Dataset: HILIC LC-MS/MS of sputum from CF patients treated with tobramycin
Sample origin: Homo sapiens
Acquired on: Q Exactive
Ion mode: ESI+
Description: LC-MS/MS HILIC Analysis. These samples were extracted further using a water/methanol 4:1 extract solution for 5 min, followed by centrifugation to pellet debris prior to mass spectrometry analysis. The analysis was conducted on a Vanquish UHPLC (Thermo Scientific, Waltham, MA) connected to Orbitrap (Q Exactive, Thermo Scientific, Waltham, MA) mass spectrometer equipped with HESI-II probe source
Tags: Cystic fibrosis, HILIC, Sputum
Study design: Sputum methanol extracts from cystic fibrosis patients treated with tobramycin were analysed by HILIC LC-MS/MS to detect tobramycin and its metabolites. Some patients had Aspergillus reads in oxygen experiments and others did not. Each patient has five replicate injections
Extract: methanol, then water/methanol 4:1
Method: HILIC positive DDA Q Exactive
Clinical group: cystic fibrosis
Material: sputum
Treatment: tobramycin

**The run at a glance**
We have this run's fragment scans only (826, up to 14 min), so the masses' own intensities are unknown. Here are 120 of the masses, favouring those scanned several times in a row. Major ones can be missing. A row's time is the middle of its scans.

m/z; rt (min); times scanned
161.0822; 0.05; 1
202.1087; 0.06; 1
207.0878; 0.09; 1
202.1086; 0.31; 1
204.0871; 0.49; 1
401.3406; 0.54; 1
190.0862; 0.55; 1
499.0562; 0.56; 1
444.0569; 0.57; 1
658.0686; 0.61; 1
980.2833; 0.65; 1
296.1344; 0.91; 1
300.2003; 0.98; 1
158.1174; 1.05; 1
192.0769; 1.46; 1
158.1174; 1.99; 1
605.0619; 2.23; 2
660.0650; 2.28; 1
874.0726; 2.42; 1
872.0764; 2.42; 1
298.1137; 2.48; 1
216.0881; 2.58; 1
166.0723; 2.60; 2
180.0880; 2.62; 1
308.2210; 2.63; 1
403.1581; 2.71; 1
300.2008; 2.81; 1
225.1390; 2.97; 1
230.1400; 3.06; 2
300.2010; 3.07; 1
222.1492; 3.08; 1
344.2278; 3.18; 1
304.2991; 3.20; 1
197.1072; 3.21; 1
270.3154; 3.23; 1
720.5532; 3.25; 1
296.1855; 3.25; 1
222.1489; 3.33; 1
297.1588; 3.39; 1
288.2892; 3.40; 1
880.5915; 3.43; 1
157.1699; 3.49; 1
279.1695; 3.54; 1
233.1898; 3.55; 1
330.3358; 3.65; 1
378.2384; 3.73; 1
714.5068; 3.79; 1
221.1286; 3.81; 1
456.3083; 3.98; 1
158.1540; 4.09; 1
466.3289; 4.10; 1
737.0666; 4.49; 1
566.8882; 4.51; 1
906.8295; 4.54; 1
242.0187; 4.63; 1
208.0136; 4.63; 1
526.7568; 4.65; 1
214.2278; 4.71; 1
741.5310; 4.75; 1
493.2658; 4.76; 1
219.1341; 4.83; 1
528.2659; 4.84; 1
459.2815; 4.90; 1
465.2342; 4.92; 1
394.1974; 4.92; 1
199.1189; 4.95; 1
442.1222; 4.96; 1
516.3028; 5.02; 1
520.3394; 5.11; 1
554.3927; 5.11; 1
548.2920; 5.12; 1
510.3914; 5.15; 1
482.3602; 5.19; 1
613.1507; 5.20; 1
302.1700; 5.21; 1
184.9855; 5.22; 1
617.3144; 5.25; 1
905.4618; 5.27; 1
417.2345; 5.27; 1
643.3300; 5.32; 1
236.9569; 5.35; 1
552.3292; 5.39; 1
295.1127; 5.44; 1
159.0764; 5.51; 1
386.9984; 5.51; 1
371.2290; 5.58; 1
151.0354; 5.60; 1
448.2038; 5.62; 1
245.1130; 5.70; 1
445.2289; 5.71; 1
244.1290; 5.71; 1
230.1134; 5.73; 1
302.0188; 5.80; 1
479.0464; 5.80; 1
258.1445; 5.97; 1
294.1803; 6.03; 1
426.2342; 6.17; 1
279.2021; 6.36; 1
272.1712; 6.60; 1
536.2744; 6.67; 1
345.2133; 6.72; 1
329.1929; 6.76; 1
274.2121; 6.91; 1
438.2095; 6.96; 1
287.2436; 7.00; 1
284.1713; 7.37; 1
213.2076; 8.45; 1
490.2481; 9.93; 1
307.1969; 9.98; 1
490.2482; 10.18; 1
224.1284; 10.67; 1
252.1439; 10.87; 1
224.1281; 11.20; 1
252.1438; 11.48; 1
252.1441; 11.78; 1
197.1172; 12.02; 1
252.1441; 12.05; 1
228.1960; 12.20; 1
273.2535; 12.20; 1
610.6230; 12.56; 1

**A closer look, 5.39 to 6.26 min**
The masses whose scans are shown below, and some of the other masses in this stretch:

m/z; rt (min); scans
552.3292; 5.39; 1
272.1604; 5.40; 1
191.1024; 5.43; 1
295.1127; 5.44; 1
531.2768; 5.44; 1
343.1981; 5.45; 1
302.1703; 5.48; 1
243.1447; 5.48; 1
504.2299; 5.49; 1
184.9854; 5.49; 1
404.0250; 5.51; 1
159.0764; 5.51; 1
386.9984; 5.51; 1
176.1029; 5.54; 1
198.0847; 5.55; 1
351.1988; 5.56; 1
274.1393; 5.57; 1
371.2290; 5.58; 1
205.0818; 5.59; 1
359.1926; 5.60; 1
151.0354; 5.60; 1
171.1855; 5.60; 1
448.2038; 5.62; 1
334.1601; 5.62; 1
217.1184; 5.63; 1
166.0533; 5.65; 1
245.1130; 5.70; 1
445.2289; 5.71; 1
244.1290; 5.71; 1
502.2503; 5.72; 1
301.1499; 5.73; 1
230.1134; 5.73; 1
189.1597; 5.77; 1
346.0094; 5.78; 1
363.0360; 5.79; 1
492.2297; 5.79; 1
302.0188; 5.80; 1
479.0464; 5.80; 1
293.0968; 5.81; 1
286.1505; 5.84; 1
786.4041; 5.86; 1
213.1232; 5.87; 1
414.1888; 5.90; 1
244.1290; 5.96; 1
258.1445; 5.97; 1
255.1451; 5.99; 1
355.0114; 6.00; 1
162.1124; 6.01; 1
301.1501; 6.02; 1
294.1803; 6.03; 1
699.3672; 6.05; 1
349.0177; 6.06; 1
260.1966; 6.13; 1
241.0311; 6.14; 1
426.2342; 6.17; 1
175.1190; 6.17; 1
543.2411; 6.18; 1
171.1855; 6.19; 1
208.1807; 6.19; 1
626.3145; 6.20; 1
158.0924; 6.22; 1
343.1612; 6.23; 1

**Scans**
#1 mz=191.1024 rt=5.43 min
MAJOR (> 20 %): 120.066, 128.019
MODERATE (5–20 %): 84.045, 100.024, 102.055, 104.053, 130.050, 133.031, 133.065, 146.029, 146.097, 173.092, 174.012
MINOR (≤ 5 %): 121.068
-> Ion C7H15N2O4+, likely [M+H]+ of C7H14N2O4; structure open. Confidence 0.99. Class: Carboxylic acids and derivatives.
Ranked candidates for C7H14N2O4 [M+H]+:
  alanyl-threonine, CC(N)C(=O)NC(C(=O)O)C(C)O (0.42)
  none of these (0.58)
Peak assignments:
  m/z 173.092 C7H13N2O3+ (H2O lost)
  m/z 130.050 C5H8NO3+ (C2H7NO lost)
  m/z 120.066 C4H10NO3+ (C3H5NO lost)
  m/z 102.055 C4H8NO2+ (C3H7NO2 lost)
  m/z 84.045 C4H6NO+

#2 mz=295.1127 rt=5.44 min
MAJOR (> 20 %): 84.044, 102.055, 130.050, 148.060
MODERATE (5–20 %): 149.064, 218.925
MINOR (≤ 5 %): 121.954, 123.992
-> The ion is C10H19N2O8+. Confidence 1.00. Class: Carboxylic acids and derivatives.
Peak assignments:
  m/z 148.060 C5H10NO4+
  m/z 130.050 C5H8NO3+
  m/z 102.055 C4H8NO2+
  m/z 84.044 C4H6NO+

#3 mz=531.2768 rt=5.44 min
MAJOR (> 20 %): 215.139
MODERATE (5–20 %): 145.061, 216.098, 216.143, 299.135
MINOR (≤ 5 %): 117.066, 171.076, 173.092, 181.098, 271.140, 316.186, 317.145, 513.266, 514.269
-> Ion C22H39N6O9+, likely [M+H]+ of C22H38N6O9; structure open. Confidence 0.96. Class: Carboxylic acids and derivatives.
Peak assignments:
  m/z 299.135 C12H19N4O5+
  m/z 216.098 C8H14N3O4+
  m/z 215.139 C10H19N2O3+
  m/z 145.061 C5H9N2O3+

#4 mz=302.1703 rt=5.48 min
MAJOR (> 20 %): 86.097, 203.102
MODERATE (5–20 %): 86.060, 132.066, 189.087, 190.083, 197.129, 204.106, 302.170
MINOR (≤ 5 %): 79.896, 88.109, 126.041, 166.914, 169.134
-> Ion C13H24N3O5+, likely [M+H]+ of C13H23N3O5; structure open. Confidence 0.84. Class: Carboxylic acids and derivatives. A better scan would help confirm this.
Ranked candidates for C13H23N3O5 [M+H]+:
  CCC(C)C(N)C(=O)NCC(=O)N1CC(O)CC1C(=O)O (in silico) (0.06)
  CC(C)CC(N)C(=O)NCC(=O)N1CC(O)CC1C(=O)O (in silico) (0.06)
  none of these (0.88)
Peak assignments:
  m/z 302.170 precursor
  m/z 203.102 C8H15N2O4+ (C5H9NO lost)
  m/z 197.129 C10H17N2O2+
  m/z 190.083 C6H12N3O4+
  m/z 189.087 C7H13N2O4+
  m/z 169.134 C9H17N2O+
  m/z 132.066 C5H10NO3+
  m/z 126.041 C2H8NO5+
  m/z 86.097 C5H12N+
  m/z 86.060 C4H8NO+

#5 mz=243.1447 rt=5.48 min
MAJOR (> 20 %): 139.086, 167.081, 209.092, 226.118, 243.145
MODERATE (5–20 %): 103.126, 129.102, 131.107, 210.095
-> The ion is C10H19N4O3+. Confidence 0.99. Class: Carboxylic acids and derivatives.
Ranked candidates for C10H18N4O3 [M+H]+:
  2-amino-N-(2-oxoazepan-3-yl)butanediamide, NC(=O)CC(N)C(=O)NC1CCCCNC1=O (0.29)
  2-[5-(4-aminobutyl)-3,6-dioxopiperazin-2-yl]acetamide, NCCCCC1NC(=O)C(CC(N)=O)NC1=O (in silico) (0.03)
  none of these (0.68)
Peak assignments:
  m/z 243.145 precursor
  m/z 226.118 C10H16N3O3+ (NH3 lost)
  m/z 167.081 C8H11N2O2+ (C2H8N2O lost)
  m/z 139.086 C7H11N2O+
  m/z 131.107 C7H15O2+
  m/z 129.102 C6H13N2O+

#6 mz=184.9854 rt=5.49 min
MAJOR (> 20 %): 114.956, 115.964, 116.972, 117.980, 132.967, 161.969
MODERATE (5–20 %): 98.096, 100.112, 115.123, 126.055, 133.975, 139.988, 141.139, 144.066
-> Reads as inorganic or metal-containing ion. Confidence 0.80.

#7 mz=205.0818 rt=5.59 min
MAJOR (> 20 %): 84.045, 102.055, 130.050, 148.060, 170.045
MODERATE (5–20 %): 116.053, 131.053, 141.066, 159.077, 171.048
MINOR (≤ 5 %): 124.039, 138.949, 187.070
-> Likely glycyl-glutamate, NCC(=O)NC(CCC(=O)O)C(=O)O or a close isomer (C7H12N2O5, [M+H]+). Confidence 0.74. Class: Carboxylic acids and derivatives.
Peak assignments:
  m/z 170.045 C7H8NO4+ (H2O + NH3 lost)
  m/z 159.077 C6H11N2O3+ (CH2O2 lost)
  m/z 148.060 C5H10NO4+ (C2H3NO lost)
  m/z 141.066 C6H9N2O2+ (CH2O2 + H2O lost)
  m/z 130.050 C5H8NO3+ (C2H5NO2 lost)
  m/z 124.039 C6H6NO2+
  m/z 102.055 C4H8NO2+
  m/z 84.045 C4H6NO+

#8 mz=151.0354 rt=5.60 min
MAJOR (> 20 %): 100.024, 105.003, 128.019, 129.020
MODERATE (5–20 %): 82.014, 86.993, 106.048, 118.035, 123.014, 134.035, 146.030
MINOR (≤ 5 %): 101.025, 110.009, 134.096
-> Reads as magnesium adduct ion (MgC5H7N2O2+). Confidence 0.79.

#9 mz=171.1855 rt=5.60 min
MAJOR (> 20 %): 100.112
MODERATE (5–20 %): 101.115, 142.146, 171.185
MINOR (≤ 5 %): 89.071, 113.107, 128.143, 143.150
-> Ion C10H23N2+, likely [M+H]+ of C10H22N2; structure open. Confidence 0.88.
Peak assignments:
  m/z 171.185 precursor
  m/z 100.112 C6H14N+ (C4H9N lost)

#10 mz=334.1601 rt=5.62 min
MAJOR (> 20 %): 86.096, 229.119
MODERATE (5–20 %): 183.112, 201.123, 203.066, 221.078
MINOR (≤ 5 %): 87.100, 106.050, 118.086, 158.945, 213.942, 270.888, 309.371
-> Tentative composition C13H24N3O7+. A better scan would help confirm this. Confidence 0.79.
Ranked candidates for C13H23N3O7 [M+H]+:
  Ile-Asp-Ser, CCC(C)C(N)C(=O)NC(CC(=O)O)C(=O)NC(CO)C(=O)O (0.28)
  Leu-Asp-Ser, CC(C)CC(N)C(=O)NC(CC(=O)O)C(=O)NC(CO)C(=O)O (0.13)
  Ile-Ser-Asp, CCC(C)C(N)C(=O)NC(CO)C(=O)NC(CC(=O)O)C(=O)O (0.04)
  Leu-Ser-Asp, CC(C)CC(N)C(=O)NC(CO)C(=O)NC(CC(=O)O)C(=O)O (0.03)
  none of these (0.52)
Peak assignments:
  m/z 229.119 C10H17N2O4+
  m/z 203.066 C7H11N2O5+
  m/z 201.123 C9H17N2O3+
  m/z 183.112 C9H15N2O2+
  m/z 106.050 C3H8NO3+
  m/z 86.096 C5H12N+

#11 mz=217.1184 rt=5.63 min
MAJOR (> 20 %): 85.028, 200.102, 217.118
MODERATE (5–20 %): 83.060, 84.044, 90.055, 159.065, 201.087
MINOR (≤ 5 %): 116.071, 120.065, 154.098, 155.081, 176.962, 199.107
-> Tentative composition C9H17N2O4+. Confidence 0.73.
Peak assignments:
  m/z 217.118 precursor
  m/z 201.087 C8H13N2O4+ (CH4 lost)
  m/z 199.107 C9H15N2O3+ (H2O lost)
  m/z 159.065 C7H11O4+ (C2H6N2 lost)
  m/z 155.081 C7H11N2O2+ (C2H6O2 lost)
  m/z 120.065 C4H10NO3+ (C5H7NO lost)
  m/z 116.071 C5H10NO2+
  m/z 90.055 C3H8NO2+
  m/z 85.028 C4H5O2+
  m/z 84.044 C4H6NO+
  m/z 83.060 C4H7N2+

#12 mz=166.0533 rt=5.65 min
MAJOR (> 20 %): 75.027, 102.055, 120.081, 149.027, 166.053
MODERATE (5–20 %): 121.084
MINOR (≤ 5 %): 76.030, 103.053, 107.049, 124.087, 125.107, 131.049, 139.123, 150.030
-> Tentative composition C5H12NO3S+. Much of the strong signal is not assigned to this ion.

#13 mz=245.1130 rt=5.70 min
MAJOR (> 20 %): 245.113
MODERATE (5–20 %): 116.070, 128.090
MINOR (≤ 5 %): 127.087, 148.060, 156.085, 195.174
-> Mass differences fit C5H7NO3 to 116.070. Low-mass fragments fit 127.087 C6H11N2O+, 116.070 C5H10NO2+.

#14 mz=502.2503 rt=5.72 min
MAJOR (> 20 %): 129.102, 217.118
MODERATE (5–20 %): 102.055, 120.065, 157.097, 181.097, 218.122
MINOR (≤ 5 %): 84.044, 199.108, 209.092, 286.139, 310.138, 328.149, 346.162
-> Ion C21H36N5O9+, likely [M+H]+ of C21H35N5O9; structure open. Confidence 0.74. Class: Polypeptides.
Peak assignments:
  m/z 328.149 C14H22N3O6+
  m/z 217.118 C9H17N2O4+
  m/z 209.092 C10H13N2O3+
  m/z 199.108 C9H15N2O3+
  m/z 181.097 C9H13N2O2+
  m/z 157.097 C7H13N2O2+
  m/z 129.102 C6H13N2O+
  m/z 120.065 C4H10NO3+
  m/z 102.055 C4H8NO2+

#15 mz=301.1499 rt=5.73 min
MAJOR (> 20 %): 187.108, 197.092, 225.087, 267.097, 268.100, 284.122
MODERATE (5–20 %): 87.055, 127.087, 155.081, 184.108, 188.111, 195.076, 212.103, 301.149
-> The ion is C12H21N4O5+. Confidence 0.95.
Peak assignments:
  m/z 301.149 precursor
  m/z 225.087 C10H13N2O4+ (C2H8N2O lost)
  m/z 212.103 C9H14N3O3+ (C3H7NO2 lost)
  m/z 197.092 C9H13N2O3+
  m/z 195.076 C9H11N2O3+
  m/z 187.108 C8H15N2O3+
  m/z 184.108 C8H14N3O2+
  m/z 155.081 C7H11N2O2+
  m/z 127.087 C6H11N2O+
  m/z 87.055 C3H7N2O+

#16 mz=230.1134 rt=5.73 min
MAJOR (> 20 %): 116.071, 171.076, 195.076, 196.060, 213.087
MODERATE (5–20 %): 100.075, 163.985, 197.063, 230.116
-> The ion is C9H16N3O4+. Confidence 1.00. Class: Carboxylic acids and derivatives.
Peak assignments:
  m/z 230.116 precursor
  m/z 213.087 C9H13N2O4+ (NH3 lost)
  m/z 195.076 C9H11N2O3+ (H2O + NH3 lost)
  m/z 171.076 C7H11N2O3+ (C2H5NO lost)
  m/z 116.071 C5H10NO2+
  m/z 100.075 C5H10NO+

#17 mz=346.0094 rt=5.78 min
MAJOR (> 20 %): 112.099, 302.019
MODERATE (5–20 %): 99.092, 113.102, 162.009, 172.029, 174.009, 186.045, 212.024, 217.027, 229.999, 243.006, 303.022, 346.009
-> Mass differences fit CO2 to 302.019. Low-mass fragments fit 99.092 C5H11N2+.

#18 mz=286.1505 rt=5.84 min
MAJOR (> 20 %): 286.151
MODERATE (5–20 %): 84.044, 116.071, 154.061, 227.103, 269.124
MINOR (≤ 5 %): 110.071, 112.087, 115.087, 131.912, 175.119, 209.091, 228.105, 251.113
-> Ion C11H20N5O4+, likely [M+H]+ of C11H19N5O4; structure open. Confidence 0.82. Class: Carboxylic acids and derivatives.
Ranked candidates for C11H19N5O4 [M+H]+:
  NC(N)=NCCCC(NC(=O)C1CCC(=O)N1)C(=O)O (0.17)
  none of these (0.83)
Peak assignments:
  m/z 286.151 precursor
  m/z 269.124 C11H17N4O4+ (NH3 lost)
  m/z 251.113 C11H15N4O3+ (H2O + NH3 lost)
  m/z 227.103 C10H15N2O4+ (CH5N3 lost)
  m/z 175.119 C6H15N4O2+
  m/z 154.061 C6H8N3O2+
  m/z 116.071 C5H10NO2+
  m/z 115.087 C5H11N2O+
  m/z 112.087 C5H10N3+
  m/z 110.071 C5H8N3+
  m/z 84.044 C4H6NO+

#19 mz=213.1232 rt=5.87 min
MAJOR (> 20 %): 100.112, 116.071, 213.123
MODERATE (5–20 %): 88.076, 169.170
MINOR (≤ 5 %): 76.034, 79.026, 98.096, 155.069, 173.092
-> Ion C10H17N2O3+, likely [M+H]+ of C10H16N2O3; structure open. Confidence 0.72. Class: Carboxylic acids and derivatives.
Ranked candidates for C10H16N2O3 [M+H]+:
  Pro-Pro, O=C(O)C1CCCN1C(=O)C1CCCN1 (0.45)
  none of these (0.55)
Peak assignments:
  m/z 213.123 precursor
  m/z 173.092 C7H13N2O3+ (C3H4 lost)
  m/z 116.071 C5H10NO2+ (C5H7NO lost)
  m/z 100.112 C6H14N+
  m/z 88.076 C4H10NO+

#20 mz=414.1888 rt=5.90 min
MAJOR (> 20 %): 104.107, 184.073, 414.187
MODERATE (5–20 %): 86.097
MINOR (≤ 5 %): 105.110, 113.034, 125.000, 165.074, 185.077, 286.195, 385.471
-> Tentatively the lipid LPC 8:1;O2 (C16H32NO9P, [M+H]+). Confidence 0.67.
Peak assignments:
  m/z 414.187 precursor
  m/z 184.073 C5H15NO4P+
  m/z 104.107 C5H14NO+
  m/z 86.097 C5H12N+

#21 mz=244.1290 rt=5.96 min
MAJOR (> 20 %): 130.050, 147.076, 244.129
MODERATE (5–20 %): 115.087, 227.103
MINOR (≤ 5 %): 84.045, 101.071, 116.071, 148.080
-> Likely Pro-Gln, NC(=O)CCC(NC(=O)C1CCCN1)C(=O)O or a close isomer (C10H17N3O4, [M+H]+). Confidence 0.83. Class: Carboxylic acids and derivatives.
Peak assignments:
  m/z 244.129 precursor
  m/z 227.103 C10H15N2O4+ (NH3 lost)
  m/z 147.076 C5H11N2O3+ (C5H7NO lost)
  m/z 130.050 C5H8NO3+
  m/z 115.087 C5H11N2O+
  m/z 84.045 C4H6NO+

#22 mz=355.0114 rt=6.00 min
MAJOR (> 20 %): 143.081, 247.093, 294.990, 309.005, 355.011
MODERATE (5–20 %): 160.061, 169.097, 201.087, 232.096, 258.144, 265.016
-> Mass differences fit CH2O2 to 309.005, C2H4O2 to 294.990. Low-mass fragments fit 143.081 C6H11N2O2+.

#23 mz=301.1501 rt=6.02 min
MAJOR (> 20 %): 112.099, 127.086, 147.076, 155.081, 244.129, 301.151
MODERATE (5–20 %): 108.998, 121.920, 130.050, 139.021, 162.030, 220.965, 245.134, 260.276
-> Tentative composition C12H21N4O5+. The call may need more than this one scan. Confidence 0.64.
Ranked candidates for C12H20N4O5 [M+H]+:
  Gly-Pro-Gln, NCC(=O)N1CCCC1C(=O)NC(CCC(N)=O)C(=O)O (0.17)
  none of these (0.83)
Peak assignments:
  m/z 301.151 precursor
  m/z 244.129 C10H18N3O4+ (C2H3NO lost)
  m/z 162.030 C7H4N3O2+
  m/z 155.081 C7H11N2O2+
  m/z 147.076 C5H11N2O3+
  m/z 130.050 C5H8NO3+
  m/z 127.086 C6H11N2O+

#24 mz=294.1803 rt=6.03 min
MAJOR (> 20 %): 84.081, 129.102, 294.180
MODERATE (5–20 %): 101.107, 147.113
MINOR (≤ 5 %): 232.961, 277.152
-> [M+H]+ of C15H23N3O3; a weak lead is Lysylphenylalanine, NCCCCC(N)C(=O)NC(Cc1ccccc1)C(=O)O or something close to it. Confidence 0.59. Class: Carboxylic acids and derivatives.
Peak assignments:
  m/z 294.180 precursor
  m/z 147.113 C6H15N2O2+
  m/z 129.102 C6H13N2O+
  m/z 101.107 C5H13N2+
  m/z 84.081 C5H10N+

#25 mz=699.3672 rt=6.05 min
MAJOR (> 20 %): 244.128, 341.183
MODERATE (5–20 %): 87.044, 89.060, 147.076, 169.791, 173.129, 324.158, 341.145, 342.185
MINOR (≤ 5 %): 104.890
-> Low-mass fragments fit 173.129 C8H17N2O2+, 147.076 C5H11N2O3+, 89.060 C4H9O2+, 87.044 C4H7O2+.

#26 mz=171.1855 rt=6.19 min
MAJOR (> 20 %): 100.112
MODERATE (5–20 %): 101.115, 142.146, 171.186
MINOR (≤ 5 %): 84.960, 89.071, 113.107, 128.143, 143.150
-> Ion C10H23N2+, likely [M+H]+ of C10H22N2; structure open. Confidence 0.88.
Peak assignments:
  m/z 171.186 precursor
  m/z 100.112 C6H14N+ (C4H9N lost)

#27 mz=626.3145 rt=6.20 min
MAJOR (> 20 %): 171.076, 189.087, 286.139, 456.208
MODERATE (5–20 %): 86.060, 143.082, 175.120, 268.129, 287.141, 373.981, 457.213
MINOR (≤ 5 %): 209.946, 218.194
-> Tentative composition C27H44N7O10+. Confidence 0.66.
Peak assignments:
  m/z 456.208 C19H30N5O8+
  m/z 286.139 C12H20N3O5+
  m/z 268.129 C12H18N3O4+
  m/z 189.087 C7H13N2O4+
  m/z 175.120 C6H15N4O2+
  m/z 171.076 C7H11N2O3+
  m/z 143.082 C6H11N2O2+
  m/z 86.060 C4H8NO+

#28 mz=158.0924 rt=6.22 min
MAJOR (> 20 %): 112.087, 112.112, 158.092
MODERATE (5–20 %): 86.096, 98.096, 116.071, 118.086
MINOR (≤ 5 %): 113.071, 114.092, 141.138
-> Ion C6H12N3O2+, likely [M+H]+ of C6H11N3O2; structure open. Confidence 0.75. Class: Carboxylic acids and derivatives.
Peak assignments:
  m/z 158.092 precursor
  m/z 118.086 C5H12NO2+ (CN2 lost)
  m/z 116.071 C5H10NO2+ (CH2N2 lost)
  m/z 113.071 C5H9N2O+ (CH3NO lost)
  m/z 112.087 C5H10N3+ (CH2O2 lost)
  m/z 86.096 C5H12N+ (CN2O2 lost)

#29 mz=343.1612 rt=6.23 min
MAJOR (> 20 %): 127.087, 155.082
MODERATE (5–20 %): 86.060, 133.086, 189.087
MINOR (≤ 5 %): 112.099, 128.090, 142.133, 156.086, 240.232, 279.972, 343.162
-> Ion C14H23N4O6+, likely [M+H]+ of C14H22N4O6; structure open. Confidence 0.84.
Ranked candidates for C14H22N4O6 [M+H]+:
  NCC(=O)N1CCCC1C(=O)N1CC(O)CC1C(=O)NCC(=O)O (in silico) (0.16)
  NCC(=O)N1CCCC1C(=O)N1CCC(O)C1C(=O)NCC(=O)O (in silico) (0.04)
  none of these (0.80)
Peak assignments:
  m/z 343.162 precursor
  m/z 189.087 C7H13N2O4+
  m/z 155.082 C7H11N2O2+
  m/z 133.086 C6H13O3+
  m/z 127.087 C6H11N2O+
  m/z 86.060 C4H8NO+

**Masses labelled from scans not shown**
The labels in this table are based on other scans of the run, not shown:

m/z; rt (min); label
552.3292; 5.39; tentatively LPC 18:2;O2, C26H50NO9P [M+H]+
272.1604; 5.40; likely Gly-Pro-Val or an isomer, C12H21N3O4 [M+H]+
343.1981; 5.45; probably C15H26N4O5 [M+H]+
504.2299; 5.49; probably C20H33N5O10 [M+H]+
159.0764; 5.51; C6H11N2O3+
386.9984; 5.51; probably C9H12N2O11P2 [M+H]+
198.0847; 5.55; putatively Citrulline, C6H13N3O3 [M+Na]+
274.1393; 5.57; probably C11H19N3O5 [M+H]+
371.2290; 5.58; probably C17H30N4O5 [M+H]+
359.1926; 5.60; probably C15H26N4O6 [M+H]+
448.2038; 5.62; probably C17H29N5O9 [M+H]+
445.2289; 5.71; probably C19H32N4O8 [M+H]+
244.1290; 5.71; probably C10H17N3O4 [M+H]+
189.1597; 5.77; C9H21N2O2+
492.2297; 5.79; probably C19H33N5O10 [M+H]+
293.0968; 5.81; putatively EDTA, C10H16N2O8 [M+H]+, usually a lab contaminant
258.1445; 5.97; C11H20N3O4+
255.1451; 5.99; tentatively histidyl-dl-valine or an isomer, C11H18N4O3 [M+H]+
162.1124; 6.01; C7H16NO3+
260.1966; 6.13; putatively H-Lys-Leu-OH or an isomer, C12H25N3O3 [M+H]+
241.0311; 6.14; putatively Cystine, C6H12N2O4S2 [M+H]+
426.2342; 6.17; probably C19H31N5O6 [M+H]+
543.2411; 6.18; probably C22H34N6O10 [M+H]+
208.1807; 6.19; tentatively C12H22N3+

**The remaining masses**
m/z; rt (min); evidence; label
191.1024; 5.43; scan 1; probably C7H14N2O4 [M+H]+
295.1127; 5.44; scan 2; C10H19N2O8+
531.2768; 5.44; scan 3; probably C22H38N6O9 [M+H]+
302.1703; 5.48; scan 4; probably C13H23N3O5 [M+H]+
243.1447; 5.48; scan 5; C10H19N4O3+
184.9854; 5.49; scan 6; probably an inorganic or metal-containing ion
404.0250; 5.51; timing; probably [M+NH4]+ of the molecule that gives 386.9984 (C9H12N2O11P2)
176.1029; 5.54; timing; probably [M+H]+ of the molecule that gives 198.0847 (putatively Citrulline)
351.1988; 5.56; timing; probably [2M+H]+ of the molecule that gives 198.0847 (putatively Citrulline)
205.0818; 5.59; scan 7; likely glycyl-glutamate or an isomer, C7H12N2O5 [M+H]+
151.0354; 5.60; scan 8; probably a magnesium adduct ion
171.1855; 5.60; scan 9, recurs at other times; probably C10H22N2 [M+H]+ (perhaps background, or a peak's tail)
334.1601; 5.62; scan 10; tentatively C13H24N3O7+
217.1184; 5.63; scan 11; tentatively C9H17N2O4+
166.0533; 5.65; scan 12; tentatively C5H12NO3S+ (the spectrum may be mixed)
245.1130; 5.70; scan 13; no label
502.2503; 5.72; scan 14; probably C21H35N5O9 [M+H]+
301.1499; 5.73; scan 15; C12H21N4O5+
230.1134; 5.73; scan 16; C9H16N3O4+
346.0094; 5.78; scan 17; no label
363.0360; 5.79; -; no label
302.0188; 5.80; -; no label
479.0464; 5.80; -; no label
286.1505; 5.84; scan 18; probably C11H19N5O4 [M+H]+
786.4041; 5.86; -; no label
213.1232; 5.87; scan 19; probably C10H16N2O3 [M+H]+
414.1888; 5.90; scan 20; tentatively LPC 8:1;O2, C16H32NO9P [M+H]+
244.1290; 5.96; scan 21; likely Pro-Gln or an isomer, C10H17N3O4 [M+H]+
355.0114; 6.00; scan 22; no label
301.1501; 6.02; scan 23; tentatively C12H21N4O5+
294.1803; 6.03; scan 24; tentatively Lysylphenylalanine or an isomer, C15H23N3O3 [M+H]+
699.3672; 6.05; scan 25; no label
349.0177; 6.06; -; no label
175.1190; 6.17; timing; probably [M+NH4]+ of the molecule that gives 158.0924 (C6H11N3O2)
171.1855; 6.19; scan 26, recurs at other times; probably C10H22N2 [M+H]+ (perhaps background, or a peak's tail)
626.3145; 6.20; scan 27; tentatively C27H44N7O10+
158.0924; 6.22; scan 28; probably C6H11N3O2 [M+H]+
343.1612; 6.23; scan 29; probably C14H22N4O6 [M+H]+

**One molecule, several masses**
- At 5.51 min, 2 masses probably come from one molecule, C9H12N2O11P2: 386.9984 [M+H]+ and 404.0250 [M+NH4]+.
- At 5.55 min, 3 masses probably come from one molecule, putatively Citrulline (C6H13N3O3): 198.0847 [M+Na]+, 176.1029 [M+H]+ and 351.1988 [2M+H]+.
- At 6.22 min, 2 masses probably come from one molecule, C6H11N3O2: 158.0924 [M+H]+ and 175.1190 [M+NH4]+.